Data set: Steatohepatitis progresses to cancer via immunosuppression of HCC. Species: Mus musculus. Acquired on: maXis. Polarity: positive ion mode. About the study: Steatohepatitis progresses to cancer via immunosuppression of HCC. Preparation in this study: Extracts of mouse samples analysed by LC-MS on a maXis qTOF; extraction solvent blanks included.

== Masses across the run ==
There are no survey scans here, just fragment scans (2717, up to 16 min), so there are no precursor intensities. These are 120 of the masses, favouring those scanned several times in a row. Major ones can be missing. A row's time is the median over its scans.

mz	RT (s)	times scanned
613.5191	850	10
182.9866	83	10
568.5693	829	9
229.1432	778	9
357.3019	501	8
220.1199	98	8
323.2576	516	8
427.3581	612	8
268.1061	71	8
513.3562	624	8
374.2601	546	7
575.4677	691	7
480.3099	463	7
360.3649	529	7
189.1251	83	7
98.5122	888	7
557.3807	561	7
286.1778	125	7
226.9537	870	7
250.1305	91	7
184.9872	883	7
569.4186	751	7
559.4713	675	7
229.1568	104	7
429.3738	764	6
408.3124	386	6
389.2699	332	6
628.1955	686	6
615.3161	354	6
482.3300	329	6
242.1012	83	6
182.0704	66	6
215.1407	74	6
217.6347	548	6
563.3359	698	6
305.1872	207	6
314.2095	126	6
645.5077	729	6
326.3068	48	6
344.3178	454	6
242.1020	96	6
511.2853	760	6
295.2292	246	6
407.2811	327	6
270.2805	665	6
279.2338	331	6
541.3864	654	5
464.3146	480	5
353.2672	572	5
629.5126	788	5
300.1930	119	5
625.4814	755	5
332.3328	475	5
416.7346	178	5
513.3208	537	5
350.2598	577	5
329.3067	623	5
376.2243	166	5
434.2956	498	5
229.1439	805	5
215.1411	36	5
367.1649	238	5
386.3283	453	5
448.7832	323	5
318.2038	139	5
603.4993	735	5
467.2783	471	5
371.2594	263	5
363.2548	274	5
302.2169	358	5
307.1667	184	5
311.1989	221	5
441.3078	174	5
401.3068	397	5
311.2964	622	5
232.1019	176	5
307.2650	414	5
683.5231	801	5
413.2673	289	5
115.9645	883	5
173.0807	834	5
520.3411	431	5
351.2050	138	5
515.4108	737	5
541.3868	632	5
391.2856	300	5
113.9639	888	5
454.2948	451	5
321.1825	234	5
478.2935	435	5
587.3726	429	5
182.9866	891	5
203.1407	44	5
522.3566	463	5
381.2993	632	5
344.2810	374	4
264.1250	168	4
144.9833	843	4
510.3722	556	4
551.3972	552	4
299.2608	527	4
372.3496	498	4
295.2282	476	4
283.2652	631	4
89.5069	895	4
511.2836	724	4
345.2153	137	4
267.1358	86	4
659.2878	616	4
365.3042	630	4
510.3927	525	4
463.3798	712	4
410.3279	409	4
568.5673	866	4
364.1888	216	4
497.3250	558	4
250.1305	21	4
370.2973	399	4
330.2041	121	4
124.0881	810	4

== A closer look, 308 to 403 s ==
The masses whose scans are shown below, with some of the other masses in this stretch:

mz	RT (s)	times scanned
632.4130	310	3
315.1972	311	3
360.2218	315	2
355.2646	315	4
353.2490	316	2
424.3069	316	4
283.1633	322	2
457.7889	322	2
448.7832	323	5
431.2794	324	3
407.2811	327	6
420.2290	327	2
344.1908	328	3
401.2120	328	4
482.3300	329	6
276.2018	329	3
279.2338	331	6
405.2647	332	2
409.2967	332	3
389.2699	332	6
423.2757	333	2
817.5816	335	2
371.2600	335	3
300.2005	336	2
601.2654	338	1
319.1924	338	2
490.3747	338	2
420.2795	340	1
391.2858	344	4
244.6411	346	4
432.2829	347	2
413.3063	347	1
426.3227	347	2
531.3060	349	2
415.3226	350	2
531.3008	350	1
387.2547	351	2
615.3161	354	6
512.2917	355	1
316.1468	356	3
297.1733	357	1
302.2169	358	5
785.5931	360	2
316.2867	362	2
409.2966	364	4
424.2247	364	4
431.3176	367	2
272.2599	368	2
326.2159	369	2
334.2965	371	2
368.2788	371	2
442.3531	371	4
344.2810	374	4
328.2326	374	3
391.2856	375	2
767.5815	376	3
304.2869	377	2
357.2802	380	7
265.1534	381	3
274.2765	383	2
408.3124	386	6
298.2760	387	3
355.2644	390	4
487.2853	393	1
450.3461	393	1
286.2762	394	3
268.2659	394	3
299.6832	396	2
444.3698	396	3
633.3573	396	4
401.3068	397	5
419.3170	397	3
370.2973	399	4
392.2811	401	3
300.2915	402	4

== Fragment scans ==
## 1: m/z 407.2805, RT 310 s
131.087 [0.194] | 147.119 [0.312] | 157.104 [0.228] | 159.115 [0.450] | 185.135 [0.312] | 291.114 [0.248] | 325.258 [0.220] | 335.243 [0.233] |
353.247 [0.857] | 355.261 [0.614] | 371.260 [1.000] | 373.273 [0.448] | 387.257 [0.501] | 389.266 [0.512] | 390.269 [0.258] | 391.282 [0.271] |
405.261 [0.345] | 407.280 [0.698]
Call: The ion is C24H39O5+.

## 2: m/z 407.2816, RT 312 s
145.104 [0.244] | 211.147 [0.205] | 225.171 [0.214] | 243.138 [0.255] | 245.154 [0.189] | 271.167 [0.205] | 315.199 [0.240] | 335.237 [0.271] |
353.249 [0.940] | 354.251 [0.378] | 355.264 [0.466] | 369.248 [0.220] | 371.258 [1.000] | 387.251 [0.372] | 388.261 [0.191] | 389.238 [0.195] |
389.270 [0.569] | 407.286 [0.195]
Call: The ion is C24H39O5+.

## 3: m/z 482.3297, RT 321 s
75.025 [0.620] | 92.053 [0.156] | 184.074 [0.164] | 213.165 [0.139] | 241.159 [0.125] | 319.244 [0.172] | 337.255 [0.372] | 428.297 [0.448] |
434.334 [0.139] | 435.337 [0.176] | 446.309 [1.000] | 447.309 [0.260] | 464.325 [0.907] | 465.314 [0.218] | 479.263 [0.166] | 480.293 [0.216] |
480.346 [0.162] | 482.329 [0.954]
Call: Tentatively CSCCNC(=O)CCC(C)C1CCC2C3C(O)CC4CC(O)CCC4(C)C3CC(O)C12C or a related isomer (C27H47NO4S, [M+H]+). Estimated probability 0.52. Likely class: Steroids and steroid derivatives. This scan alone may not settle the call.
Peak formulas, by exact mass:
- 92.053 C3H10NS+
- 213.165 C16H21+
- 241.159 C17H21O+
- 319.244 C24H31+
- 446.309 C27H44NO2S+ (2 H2O lost)
- 464.325 C27H46NO3S+ (H2O lost)
- 482.329 precursor
Possible structures for C27H47NO4S [M+H]+ (probability):
- CSCCNC(=O)CCC(C)C1CCC2C3C(O)CC4CC(O)CCC4(C)C3CC(O)C12C (0.33)
- CSCCNC(=O)CCC(C)C1CCC2C3C(O)C(O)C4CC(O)CCC4(C)C3CCC12C (0.10)
- not listed (0.57)

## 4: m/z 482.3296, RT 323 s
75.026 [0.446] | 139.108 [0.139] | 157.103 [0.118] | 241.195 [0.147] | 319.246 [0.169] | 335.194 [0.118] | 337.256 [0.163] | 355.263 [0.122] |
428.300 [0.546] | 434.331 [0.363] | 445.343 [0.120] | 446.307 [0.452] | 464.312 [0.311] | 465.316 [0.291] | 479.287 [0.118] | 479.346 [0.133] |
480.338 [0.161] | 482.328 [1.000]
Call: The ion is C27H48NO4S+. This scan alone may not settle the call.

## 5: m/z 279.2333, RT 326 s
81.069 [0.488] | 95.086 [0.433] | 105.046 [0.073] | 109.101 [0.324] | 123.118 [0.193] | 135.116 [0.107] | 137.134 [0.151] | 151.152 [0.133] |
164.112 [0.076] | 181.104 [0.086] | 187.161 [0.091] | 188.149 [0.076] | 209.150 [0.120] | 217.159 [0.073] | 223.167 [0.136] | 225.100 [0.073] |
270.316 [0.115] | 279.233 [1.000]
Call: A weak lead: FA 18:3, C18H30O2, [M+H]+.

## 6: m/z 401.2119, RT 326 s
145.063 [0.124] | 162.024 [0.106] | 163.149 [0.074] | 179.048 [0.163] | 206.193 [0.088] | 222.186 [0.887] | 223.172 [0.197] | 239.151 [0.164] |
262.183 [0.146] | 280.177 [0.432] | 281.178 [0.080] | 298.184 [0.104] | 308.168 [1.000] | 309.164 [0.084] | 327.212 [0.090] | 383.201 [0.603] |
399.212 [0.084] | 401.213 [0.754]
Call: C19H33N2O5S+; most likely C19H32N2O5S as [M+H]+. No structure assigned. Estimated probability 0.77.
Peak formulas, by exact mass:
- 145.063 C5H9N2O3+
- 162.024 C5H8NO3S+
- 163.149 C12H19+
- 179.048 C8H7N2O3+
- 206.193 C14H24N+ (C5H9NO5S lost)
- 222.186 C14H24NO+ (C5H9NO4S lost)
- 223.172 C14H23O2+ (C5H10N2O3S lost)
- 280.177 C16H26NOS+ (C3H7NO4 lost)
- 308.168 C17H26NO2S+ (C2H7NO3 lost)
- 309.164 C16H25N2O2S+ (C3H8O3 lost)
- 327.212 C17H31N2O2S+ (C2H2O3 lost)
- 383.201 C19H31N2O4S+ (H2O lost)
- 401.213 precursor

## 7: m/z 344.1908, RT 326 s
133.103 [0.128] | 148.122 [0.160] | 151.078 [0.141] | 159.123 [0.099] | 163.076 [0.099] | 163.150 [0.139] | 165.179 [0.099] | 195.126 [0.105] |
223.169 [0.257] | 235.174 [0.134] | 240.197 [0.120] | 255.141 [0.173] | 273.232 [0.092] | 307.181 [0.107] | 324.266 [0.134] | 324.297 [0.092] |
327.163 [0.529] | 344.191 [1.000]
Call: C17H30NO4S+; most likely C17H29NO4S as [M+H]+. No structure assigned. This scan alone may not settle the call. Estimated probability 0.76.
Peak formulas, by exact mass:
- 133.103 C10H13+
- 163.076 C10H11O2+
- 163.150 C12H19+ (C5H11NO4S lost)
- 223.169 C14H23O2+ (C3H7NO2S lost)
- 235.174 C12H27O2S+ (C5H3NO2 lost)
- 240.197 C14H26NO2+ (C3H4O2S lost)
- 255.141 C14H23O2S+ (C3H7NO2 lost)
- 327.163 C17H27O4S+ (NH3 lost)
- 344.191 precursor

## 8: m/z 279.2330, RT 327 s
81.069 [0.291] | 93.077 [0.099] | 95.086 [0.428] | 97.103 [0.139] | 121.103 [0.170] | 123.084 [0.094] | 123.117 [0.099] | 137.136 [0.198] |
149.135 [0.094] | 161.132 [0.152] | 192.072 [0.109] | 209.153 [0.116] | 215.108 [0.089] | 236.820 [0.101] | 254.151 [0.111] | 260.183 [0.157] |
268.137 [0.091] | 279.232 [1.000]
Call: Tentative composition C18H31O2+.

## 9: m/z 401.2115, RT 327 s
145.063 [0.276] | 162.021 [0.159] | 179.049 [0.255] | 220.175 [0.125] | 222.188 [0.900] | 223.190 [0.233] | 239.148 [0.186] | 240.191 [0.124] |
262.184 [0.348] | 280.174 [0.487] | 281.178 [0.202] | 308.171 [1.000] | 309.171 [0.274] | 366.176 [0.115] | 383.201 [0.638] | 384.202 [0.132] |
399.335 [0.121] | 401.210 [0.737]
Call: C19H33N2O5S+; most likely C19H32N2O5S as [M+H]+. No structure assigned. Estimated probability 0.79.
Peak formulas, by exact mass:
- 145.063 C5H9N2O3+
- 220.175 C11H26NOS+ (C8H7NO4 lost)
- 222.188 C14H24NO+ (C5H9NO4S lost)
- 239.148 C14H23OS+ (C5H10N2O4 lost)
- 280.174 C16H26NOS+ (C3H7NO4 lost)
- 308.171 C17H26NO2S+ (C2H7NO3 lost)
- 366.176 C19H28NO4S+ (H2O + NH3 lost)
- 383.201 C19H31N2O4S+ (H2O lost)
- 401.210 precursor

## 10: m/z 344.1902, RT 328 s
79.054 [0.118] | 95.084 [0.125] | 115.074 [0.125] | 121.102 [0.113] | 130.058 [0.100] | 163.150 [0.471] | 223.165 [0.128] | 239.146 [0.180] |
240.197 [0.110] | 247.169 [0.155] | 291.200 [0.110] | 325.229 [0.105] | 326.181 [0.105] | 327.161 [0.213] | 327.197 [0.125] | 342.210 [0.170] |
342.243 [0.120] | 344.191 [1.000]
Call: C17H30NO4S+; most likely C17H29NO4S as [M+H]+. No structure assigned. This scan alone may not settle the call. Estimated probability 0.76.
Peak formulas, by exact mass:
- 79.054 C6H7+
- 121.102 C9H13+
- 163.150 C12H19+ (C5H11NO4S lost)
- 240.197 C14H26NO2+ (C3H4O2S lost)
- 247.169 C16H23O2+
- 326.181 C17H28NO3S+ (H2O lost)
- 344.191 precursor

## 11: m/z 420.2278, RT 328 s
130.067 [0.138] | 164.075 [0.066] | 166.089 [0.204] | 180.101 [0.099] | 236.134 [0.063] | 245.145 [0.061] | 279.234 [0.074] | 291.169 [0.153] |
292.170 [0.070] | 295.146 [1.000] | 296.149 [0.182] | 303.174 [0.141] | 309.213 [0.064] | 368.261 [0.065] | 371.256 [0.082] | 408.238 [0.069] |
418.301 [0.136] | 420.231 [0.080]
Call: Tentative composition C25H30N3O3+. This scan alone may not settle the call. Estimated probability 0.81.
Peak formulas, by exact mass:
- 130.067 C9H8N+
- 295.146 C18H19N2O2+ (C7H11NO lost)
- 420.231 precursor

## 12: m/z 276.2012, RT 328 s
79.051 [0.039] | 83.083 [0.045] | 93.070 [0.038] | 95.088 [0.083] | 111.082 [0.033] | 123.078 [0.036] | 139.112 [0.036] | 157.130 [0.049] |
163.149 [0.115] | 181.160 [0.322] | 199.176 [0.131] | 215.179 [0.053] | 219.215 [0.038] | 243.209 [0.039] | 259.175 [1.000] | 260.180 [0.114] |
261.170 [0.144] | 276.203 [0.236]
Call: Losses from the precursor: NH3 to 259.175. Tentative formulas, best first: C14H30NO2S+ 0.49.

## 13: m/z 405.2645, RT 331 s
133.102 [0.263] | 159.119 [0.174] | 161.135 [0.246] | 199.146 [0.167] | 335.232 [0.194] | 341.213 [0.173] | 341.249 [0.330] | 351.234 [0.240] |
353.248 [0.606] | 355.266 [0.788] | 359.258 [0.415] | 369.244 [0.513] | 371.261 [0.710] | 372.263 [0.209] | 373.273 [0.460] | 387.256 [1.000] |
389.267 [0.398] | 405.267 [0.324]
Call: The ion is C24H37O5+.

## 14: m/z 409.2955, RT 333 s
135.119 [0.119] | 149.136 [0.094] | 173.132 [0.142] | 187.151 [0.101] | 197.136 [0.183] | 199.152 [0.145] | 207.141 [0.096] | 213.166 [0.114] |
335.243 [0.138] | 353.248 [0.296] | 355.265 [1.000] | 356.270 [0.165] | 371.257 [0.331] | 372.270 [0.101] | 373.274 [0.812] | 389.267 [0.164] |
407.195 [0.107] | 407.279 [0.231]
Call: [M+H]+ of C24H40O5; probably Muricholic acid, CC(CCC(=O)O)C1CCC2C3C(O)C(O)C4CC(O)CCC4(C)C3CCC12C or a near isomer. Estimated probability 0.79. Likely class: Steroids and steroid derivatives.
Peak formulas, by exact mass:
- 187.151 C14H19+
- 207.141 C13H19O2+
- 213.166 C16H21+
- 355.265 C24H35O2+ (3 H2O lost)
- 373.274 C24H37O3+ (2 H2O lost)
Possible structures for C24H40O5 [M+H]+ (probability):
- Muricholic acid, CC(CCC(=O)O)C1CCC2C3C(O)C(O)C4CC(O)CCC4(C)C3CCC12C (0.18)
- 3alpha,11beta,12beta-Trihydroxy-5beta-cholan-24-oic Acid, CC(CCC(=O)O)C1CCC2C3CCC4CC(O)CCC4(C)C3C(O)C(O)C12C (0.04)
- 3beta,5alpha,6beta-Trihydroxycholan-24-oic Acid, CC(CCC(=O)O)C1CCC2C3CC(O)C4(O)CC(O)CCC4(C)C3CCC12C (0.03)
- not listed (0.75)

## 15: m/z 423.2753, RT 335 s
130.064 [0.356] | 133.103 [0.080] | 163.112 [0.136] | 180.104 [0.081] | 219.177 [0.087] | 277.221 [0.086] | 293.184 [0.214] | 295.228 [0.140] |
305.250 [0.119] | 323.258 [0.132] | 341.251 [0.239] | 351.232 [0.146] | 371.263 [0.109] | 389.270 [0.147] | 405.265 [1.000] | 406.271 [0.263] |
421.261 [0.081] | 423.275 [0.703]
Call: Tentative composition C24H39O6+. Estimated probability 0.83.
Peak formulas, by exact mass:
- 133.103 C10H13+
- 163.112 C11H15O+
- 219.177 C15H23O+
- 295.228 C18H31O3+ (C6H8O3 lost)
- 305.250 C20H33O2+ (C4H6O4 lost)
- 323.258 C20H35O3+ (C4H4O3 lost)
- 341.251 C23H33O2+
- 351.232 C24H31O2+
- 405.265 C24H37O5+ (H2O lost)
- 423.275 precursor

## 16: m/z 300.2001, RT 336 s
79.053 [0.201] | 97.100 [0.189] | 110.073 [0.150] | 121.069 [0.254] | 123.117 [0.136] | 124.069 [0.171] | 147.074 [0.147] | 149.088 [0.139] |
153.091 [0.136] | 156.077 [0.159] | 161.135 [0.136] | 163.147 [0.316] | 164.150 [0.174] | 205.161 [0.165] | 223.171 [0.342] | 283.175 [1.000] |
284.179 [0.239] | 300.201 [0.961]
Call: Tentative composition C16H30NO2S+. Estimated probability 0.58.
Peak formulas, by exact mass:
- 97.100 C7H13+
- 121.069 C5H13OS+ (C11H17NO lost)
- 123.117 C9H15+ (C7H15NO2S lost)
- 153.091 C9H13O2+ (C7H17NS lost)
- 161.135 C12H17+
- 205.161 C14H21O+
- 223.171 C14H23O2+ (C2H7NS lost)
- 283.175 C16H27O2S+ (NH3 lost)
- 300.201 precursor
Possible structures (probability):
- 1-(3-methyl-1-adamantyl)-4-methylsulfonylbutan-1-amine, CC12CC3CC(C1)CC(C(N)CCCS(C)(=O)=O)(C3)C2 as [M+H]+ (0.05)
- 1-(2-adamantyl)-4-ethylsulfonylbutan-1-amine, CCS(=O)(=O)CCCC(N)C1C2CC3CC(C2)CC1C3 as [M+H]+ (0.03)
- 5-methyl-5-octyl-4-prop-2-enoxythiophen-2-one, C=CCOC1=CC(=O)SC1(C)CCCCCCCC as [M+NH4]+ (0.03)
- not listed (0.89)

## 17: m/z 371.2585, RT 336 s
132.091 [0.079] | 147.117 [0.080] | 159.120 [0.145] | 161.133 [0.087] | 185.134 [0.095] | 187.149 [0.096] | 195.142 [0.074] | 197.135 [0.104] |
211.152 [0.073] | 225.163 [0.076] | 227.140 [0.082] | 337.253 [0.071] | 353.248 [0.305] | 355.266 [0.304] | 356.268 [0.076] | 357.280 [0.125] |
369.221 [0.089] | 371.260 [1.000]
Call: The ion is C24H35O3+. May be an in-source fragment.

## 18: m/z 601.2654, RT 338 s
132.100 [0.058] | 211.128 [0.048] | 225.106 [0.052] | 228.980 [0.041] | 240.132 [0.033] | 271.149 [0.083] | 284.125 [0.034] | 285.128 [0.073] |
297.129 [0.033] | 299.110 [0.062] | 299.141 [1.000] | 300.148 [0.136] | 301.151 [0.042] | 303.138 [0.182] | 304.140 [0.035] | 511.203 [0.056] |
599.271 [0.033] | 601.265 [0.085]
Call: C33H37N4O7+; most likely C33H36N4O7 as [M+H]+. No structure assigned. Estimated probability 0.88.
Peak formulas, by exact mass:
- 271.149 C21H19+
- 285.128 C21H17O+
- 299.110 C21H15O2+
- 299.141 C17H19N2O3+
- 511.203 C29H27N4O5+ (C4H10O2 lost)
- 601.265 precursor

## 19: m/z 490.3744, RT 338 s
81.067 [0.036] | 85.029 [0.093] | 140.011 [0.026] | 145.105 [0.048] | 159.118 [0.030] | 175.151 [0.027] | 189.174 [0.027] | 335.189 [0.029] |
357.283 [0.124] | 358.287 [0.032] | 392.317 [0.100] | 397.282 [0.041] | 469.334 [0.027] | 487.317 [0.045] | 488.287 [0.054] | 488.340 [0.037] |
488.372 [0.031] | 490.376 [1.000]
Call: Low-mass fragments fit 159.118 C12H15+, 85.029 C4H5O2+. Tentative formulas, best first: C26H52NO7+ 0.21.

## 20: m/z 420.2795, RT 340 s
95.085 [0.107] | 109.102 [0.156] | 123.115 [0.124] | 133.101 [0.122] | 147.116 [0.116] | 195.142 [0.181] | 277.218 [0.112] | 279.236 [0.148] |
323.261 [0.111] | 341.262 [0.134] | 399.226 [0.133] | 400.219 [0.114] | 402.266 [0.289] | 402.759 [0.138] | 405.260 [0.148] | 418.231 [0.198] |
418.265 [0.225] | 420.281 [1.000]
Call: Tentative composition C24H38NO5+. This scan alone may not settle the call.

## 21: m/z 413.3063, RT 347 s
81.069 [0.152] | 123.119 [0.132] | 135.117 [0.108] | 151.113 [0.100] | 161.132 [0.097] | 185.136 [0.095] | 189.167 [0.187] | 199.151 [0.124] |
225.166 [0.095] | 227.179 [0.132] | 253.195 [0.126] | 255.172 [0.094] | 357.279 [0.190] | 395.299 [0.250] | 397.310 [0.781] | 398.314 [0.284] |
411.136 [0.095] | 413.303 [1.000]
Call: Low-mass fragments fit 123.119 C9H15+.

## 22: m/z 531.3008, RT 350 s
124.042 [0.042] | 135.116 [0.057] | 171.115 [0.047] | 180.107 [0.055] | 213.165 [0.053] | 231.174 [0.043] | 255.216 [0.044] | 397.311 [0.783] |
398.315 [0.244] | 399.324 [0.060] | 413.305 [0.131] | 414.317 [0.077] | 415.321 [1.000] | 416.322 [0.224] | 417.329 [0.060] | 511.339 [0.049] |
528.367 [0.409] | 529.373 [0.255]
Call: The ion is C27H47O8S+. This scan alone may not settle the call.

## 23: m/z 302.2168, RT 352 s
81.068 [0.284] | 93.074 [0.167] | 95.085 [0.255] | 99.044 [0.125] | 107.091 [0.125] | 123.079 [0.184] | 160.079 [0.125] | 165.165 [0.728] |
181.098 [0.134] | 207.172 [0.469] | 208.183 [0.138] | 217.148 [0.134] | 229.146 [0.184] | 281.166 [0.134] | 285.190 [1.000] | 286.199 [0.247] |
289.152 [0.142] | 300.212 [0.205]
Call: Losses from the precursor: NH3 to 285.190. Low-mass fragments fit 165.165 C12H21+.

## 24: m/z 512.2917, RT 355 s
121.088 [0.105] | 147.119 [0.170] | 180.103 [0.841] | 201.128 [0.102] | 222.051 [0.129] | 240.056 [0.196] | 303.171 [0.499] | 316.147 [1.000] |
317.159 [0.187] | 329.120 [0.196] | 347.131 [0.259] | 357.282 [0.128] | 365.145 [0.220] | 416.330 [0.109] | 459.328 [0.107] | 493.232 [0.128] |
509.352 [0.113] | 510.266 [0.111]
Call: Low-mass fragments fit 147.119 C11H15+.

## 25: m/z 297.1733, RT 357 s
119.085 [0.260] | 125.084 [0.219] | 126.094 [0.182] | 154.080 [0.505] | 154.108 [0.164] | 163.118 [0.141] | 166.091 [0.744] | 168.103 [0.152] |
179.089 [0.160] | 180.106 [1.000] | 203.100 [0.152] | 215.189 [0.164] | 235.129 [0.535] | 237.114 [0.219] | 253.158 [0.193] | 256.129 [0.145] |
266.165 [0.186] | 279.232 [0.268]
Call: Tentative composition C16H25O5+. This spectrum alone may not be enough to confirm it. Much of the strong signal is not assigned to this ion.

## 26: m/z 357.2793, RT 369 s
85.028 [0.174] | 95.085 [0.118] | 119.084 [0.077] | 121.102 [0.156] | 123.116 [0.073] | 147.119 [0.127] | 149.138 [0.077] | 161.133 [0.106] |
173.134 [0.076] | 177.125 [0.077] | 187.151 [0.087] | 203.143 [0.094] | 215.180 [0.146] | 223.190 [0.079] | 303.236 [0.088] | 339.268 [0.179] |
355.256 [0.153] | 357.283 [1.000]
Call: The ion is C24H37O2+. Estimated probability 1.00.
Peak formulas, by exact mass:
- 85.028 C4H5O2+
- 95.085 C7H11+
- 121.102 C9H13+
- 123.116 C9H15+
- 147.119 C11H15+
- 161.133 C12H17+ (C12H20O2 lost)
- 173.134 C13H17+ (C11H20O2 lost)
- 187.151 C14H19+ (C10H18O2 lost)
- 203.143 C14H19O+ (C10H18O lost)
- 215.180 C16H23+ (C8H14O2 lost)
- 303.236 C20H31O2+ (C4H6 lost)
- 339.268 C24H35O+ (H2O lost)
- 357.283 precursor

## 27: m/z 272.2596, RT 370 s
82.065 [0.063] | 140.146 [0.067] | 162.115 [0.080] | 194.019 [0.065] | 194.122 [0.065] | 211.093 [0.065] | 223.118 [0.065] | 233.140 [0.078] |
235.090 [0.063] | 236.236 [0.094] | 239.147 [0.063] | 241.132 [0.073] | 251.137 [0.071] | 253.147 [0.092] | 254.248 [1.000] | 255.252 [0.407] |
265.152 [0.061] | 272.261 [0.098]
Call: The ion is C16H34NO2+. Estimated probability 0.97.
Peak formulas, by exact mass:
- 82.065 C5H8N+
- 140.146 C9H18N+ (C7H16O2 lost)
- 254.248 C16H32NO+ (H2O lost)
- 272.261 precursor

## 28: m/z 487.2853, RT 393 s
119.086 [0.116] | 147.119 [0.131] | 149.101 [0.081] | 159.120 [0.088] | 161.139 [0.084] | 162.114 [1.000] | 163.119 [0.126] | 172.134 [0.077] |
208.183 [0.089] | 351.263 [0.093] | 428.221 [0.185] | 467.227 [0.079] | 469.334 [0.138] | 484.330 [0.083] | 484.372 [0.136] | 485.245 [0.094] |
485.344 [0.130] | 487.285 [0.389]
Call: Low-mass fragments fit 161.139 C6H17N4O+.

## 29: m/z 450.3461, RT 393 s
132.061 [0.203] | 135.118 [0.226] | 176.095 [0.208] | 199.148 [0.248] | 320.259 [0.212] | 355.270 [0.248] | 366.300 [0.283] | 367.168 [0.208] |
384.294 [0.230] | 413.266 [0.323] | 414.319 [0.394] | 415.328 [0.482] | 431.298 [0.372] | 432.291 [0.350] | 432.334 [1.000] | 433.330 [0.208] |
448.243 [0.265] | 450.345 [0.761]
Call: Losses from the precursor: H2O to 432.334. Low-mass fragments fit 135.118 C10H15+.

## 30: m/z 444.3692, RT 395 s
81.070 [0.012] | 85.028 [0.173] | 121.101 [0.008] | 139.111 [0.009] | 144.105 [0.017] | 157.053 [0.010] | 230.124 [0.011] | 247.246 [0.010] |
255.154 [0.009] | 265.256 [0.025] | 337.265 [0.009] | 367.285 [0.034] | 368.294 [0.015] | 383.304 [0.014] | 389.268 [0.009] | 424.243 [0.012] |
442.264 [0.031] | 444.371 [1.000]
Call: The ion is C25H50NO5+. Estimated probability 0.94.
Peak formulas, by exact mass:
- 81.070 C6H9+
- 85.028 C4H5O2+
- 121.101 C9H13+
- 139.111 C9H15O+
- 265.256 C18H33O+ (C7H17NO4 lost)
- 367.285 C22H39O4+
- 444.371 precursor

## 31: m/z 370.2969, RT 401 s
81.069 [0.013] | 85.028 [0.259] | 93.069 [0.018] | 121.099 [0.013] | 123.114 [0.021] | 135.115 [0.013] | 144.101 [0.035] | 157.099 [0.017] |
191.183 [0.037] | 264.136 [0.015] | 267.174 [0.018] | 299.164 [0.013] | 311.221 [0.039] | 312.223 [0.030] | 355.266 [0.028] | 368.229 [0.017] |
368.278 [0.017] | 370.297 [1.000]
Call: Lipid: CAR 14:1 (C21H39NO4, [M+H]+).
Peak formulas, by exact mass:
- 81.069 C6H9+
- 85.028 C4H5O2+
- 93.069 C7H9+
- 144.101 C7H14NO2+
- 311.221 C18H31O4+ (C3H9N lost)
- 370.297 precursor

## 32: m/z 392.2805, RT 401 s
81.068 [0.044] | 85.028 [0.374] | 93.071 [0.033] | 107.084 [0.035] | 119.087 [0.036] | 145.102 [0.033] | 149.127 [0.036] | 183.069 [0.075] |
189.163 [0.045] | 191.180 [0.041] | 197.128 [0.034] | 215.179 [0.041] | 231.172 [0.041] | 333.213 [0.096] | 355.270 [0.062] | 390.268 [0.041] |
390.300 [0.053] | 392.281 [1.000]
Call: Comes out with scan 31, and together they fit one molecule, C21H39NO4, as [M+H]+ there and [M+Na]+ here. That would make the ion C21H39NNaO4+.
Peak formulas, by exact mass:
- 85.028 C4H5O2+
- 93.071 C7H9+
- 119.087 C9H11+
- 145.102 C11H13+
- 191.180 C14H23+
- 231.172 C14H24NaO+ (C7H15NO3 lost)
- 392.281 precursor

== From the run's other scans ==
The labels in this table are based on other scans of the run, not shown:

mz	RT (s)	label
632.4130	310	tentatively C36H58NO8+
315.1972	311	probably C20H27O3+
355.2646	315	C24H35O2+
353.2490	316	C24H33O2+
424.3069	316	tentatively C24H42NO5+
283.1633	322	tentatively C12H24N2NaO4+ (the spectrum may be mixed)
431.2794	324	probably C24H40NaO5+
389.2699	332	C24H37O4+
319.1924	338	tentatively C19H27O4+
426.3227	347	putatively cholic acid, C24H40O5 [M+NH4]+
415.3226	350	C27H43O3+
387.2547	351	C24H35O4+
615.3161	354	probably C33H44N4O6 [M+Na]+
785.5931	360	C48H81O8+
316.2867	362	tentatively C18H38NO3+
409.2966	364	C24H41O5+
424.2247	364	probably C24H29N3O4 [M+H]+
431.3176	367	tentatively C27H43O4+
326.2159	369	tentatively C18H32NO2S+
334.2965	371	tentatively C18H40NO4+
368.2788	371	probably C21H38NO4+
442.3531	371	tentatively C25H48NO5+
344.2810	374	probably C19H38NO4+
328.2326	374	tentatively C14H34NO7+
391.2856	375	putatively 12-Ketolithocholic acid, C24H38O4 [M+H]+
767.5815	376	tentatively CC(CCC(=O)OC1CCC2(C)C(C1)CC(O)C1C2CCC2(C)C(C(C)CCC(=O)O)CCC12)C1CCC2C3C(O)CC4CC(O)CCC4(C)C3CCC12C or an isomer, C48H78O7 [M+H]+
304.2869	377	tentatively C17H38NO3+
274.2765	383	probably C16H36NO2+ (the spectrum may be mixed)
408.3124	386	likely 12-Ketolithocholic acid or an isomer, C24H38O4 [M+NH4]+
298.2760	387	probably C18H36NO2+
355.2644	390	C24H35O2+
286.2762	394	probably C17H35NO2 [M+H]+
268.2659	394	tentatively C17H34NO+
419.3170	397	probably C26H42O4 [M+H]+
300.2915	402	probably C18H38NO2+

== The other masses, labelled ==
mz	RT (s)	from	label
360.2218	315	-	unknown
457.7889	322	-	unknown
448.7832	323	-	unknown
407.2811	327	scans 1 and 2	probably C24H39O5+
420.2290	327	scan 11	tentatively C25H30N3O3+
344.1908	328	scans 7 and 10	probably C17H29NO4S [M+H]+
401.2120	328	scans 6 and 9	probably C19H32N2O5S [M+H]+
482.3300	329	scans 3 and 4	tentatively CSCCNC(=O)CCC(C)C1CCC2C3C(O)CC4CC(O)CCC4(C)C3CC(O)C12C or an isomer, C27H47NO4S [M+H]+
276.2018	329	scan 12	unknown
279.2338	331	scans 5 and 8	tentatively FA 18:3, C18H30O2 [M+H]+
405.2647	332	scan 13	probably C24H37O5+
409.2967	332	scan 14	likely Muricholic acid or an isomer, C24H40O5 [M+H]+
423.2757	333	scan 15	tentatively C24H39O6+
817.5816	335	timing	probably [2M+H]+ of the molecule that gives 409.2967 (likely Muricholic acid or an isomer)
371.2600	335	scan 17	probably C24H35O3+
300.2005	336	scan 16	tentatively C16H30NO2S+
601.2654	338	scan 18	probably C33H36N4O7 [M+H]+
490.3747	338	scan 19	unknown
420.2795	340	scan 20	tentatively C24H38NO5+
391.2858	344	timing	probably [M+H-H2O]+ of the molecule that gives 426.3227 (putatively cholic acid)
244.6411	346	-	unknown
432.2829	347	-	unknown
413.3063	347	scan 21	unknown
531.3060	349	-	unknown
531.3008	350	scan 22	probably C27H47O8S+
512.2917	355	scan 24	unknown
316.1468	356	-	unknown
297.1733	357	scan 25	tentatively C16H25O5+ (the spectrum may be mixed)
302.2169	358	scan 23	unknown
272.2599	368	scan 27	C16H34NO2+
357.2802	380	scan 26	C24H37O2+
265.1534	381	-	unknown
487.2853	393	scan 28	unknown
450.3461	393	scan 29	unknown
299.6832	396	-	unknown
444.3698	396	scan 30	C25H50NO5+
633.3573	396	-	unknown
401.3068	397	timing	probably [M+H-H2O]+ of the molecule that gives 419.3170 (C26H42O4)
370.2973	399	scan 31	CAR 14:1, C21H39NO4 [M+H]+
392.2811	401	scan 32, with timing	probably [M+Na]+ of the molecule that gives 370.2973 (CAR 14:1)

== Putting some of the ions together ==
- At 332 s, 2 masses probably come from one molecule, likely Muricholic acid or an isomer (C24H40O5): 409.2967 [M+H]+ and 817.5816 [2M+H]+.
- At 347 s, 2 masses probably come from one molecule, putatively cholic acid (C24H40O5): 426.3227 [M+NH4]+ and 391.2858 [M+H-H2O]+.
- At 397 s, 2 masses probably come from one molecule, C26H42O4: 419.3170 [M+H]+ and 401.3068 [M+H-H2O]+.
- At 399 s, 2 masses probably come from one molecule, CAR 14:1 (C21H39NO4): 370.2973 [M+H]+ and 392.2811 [M+Na]+.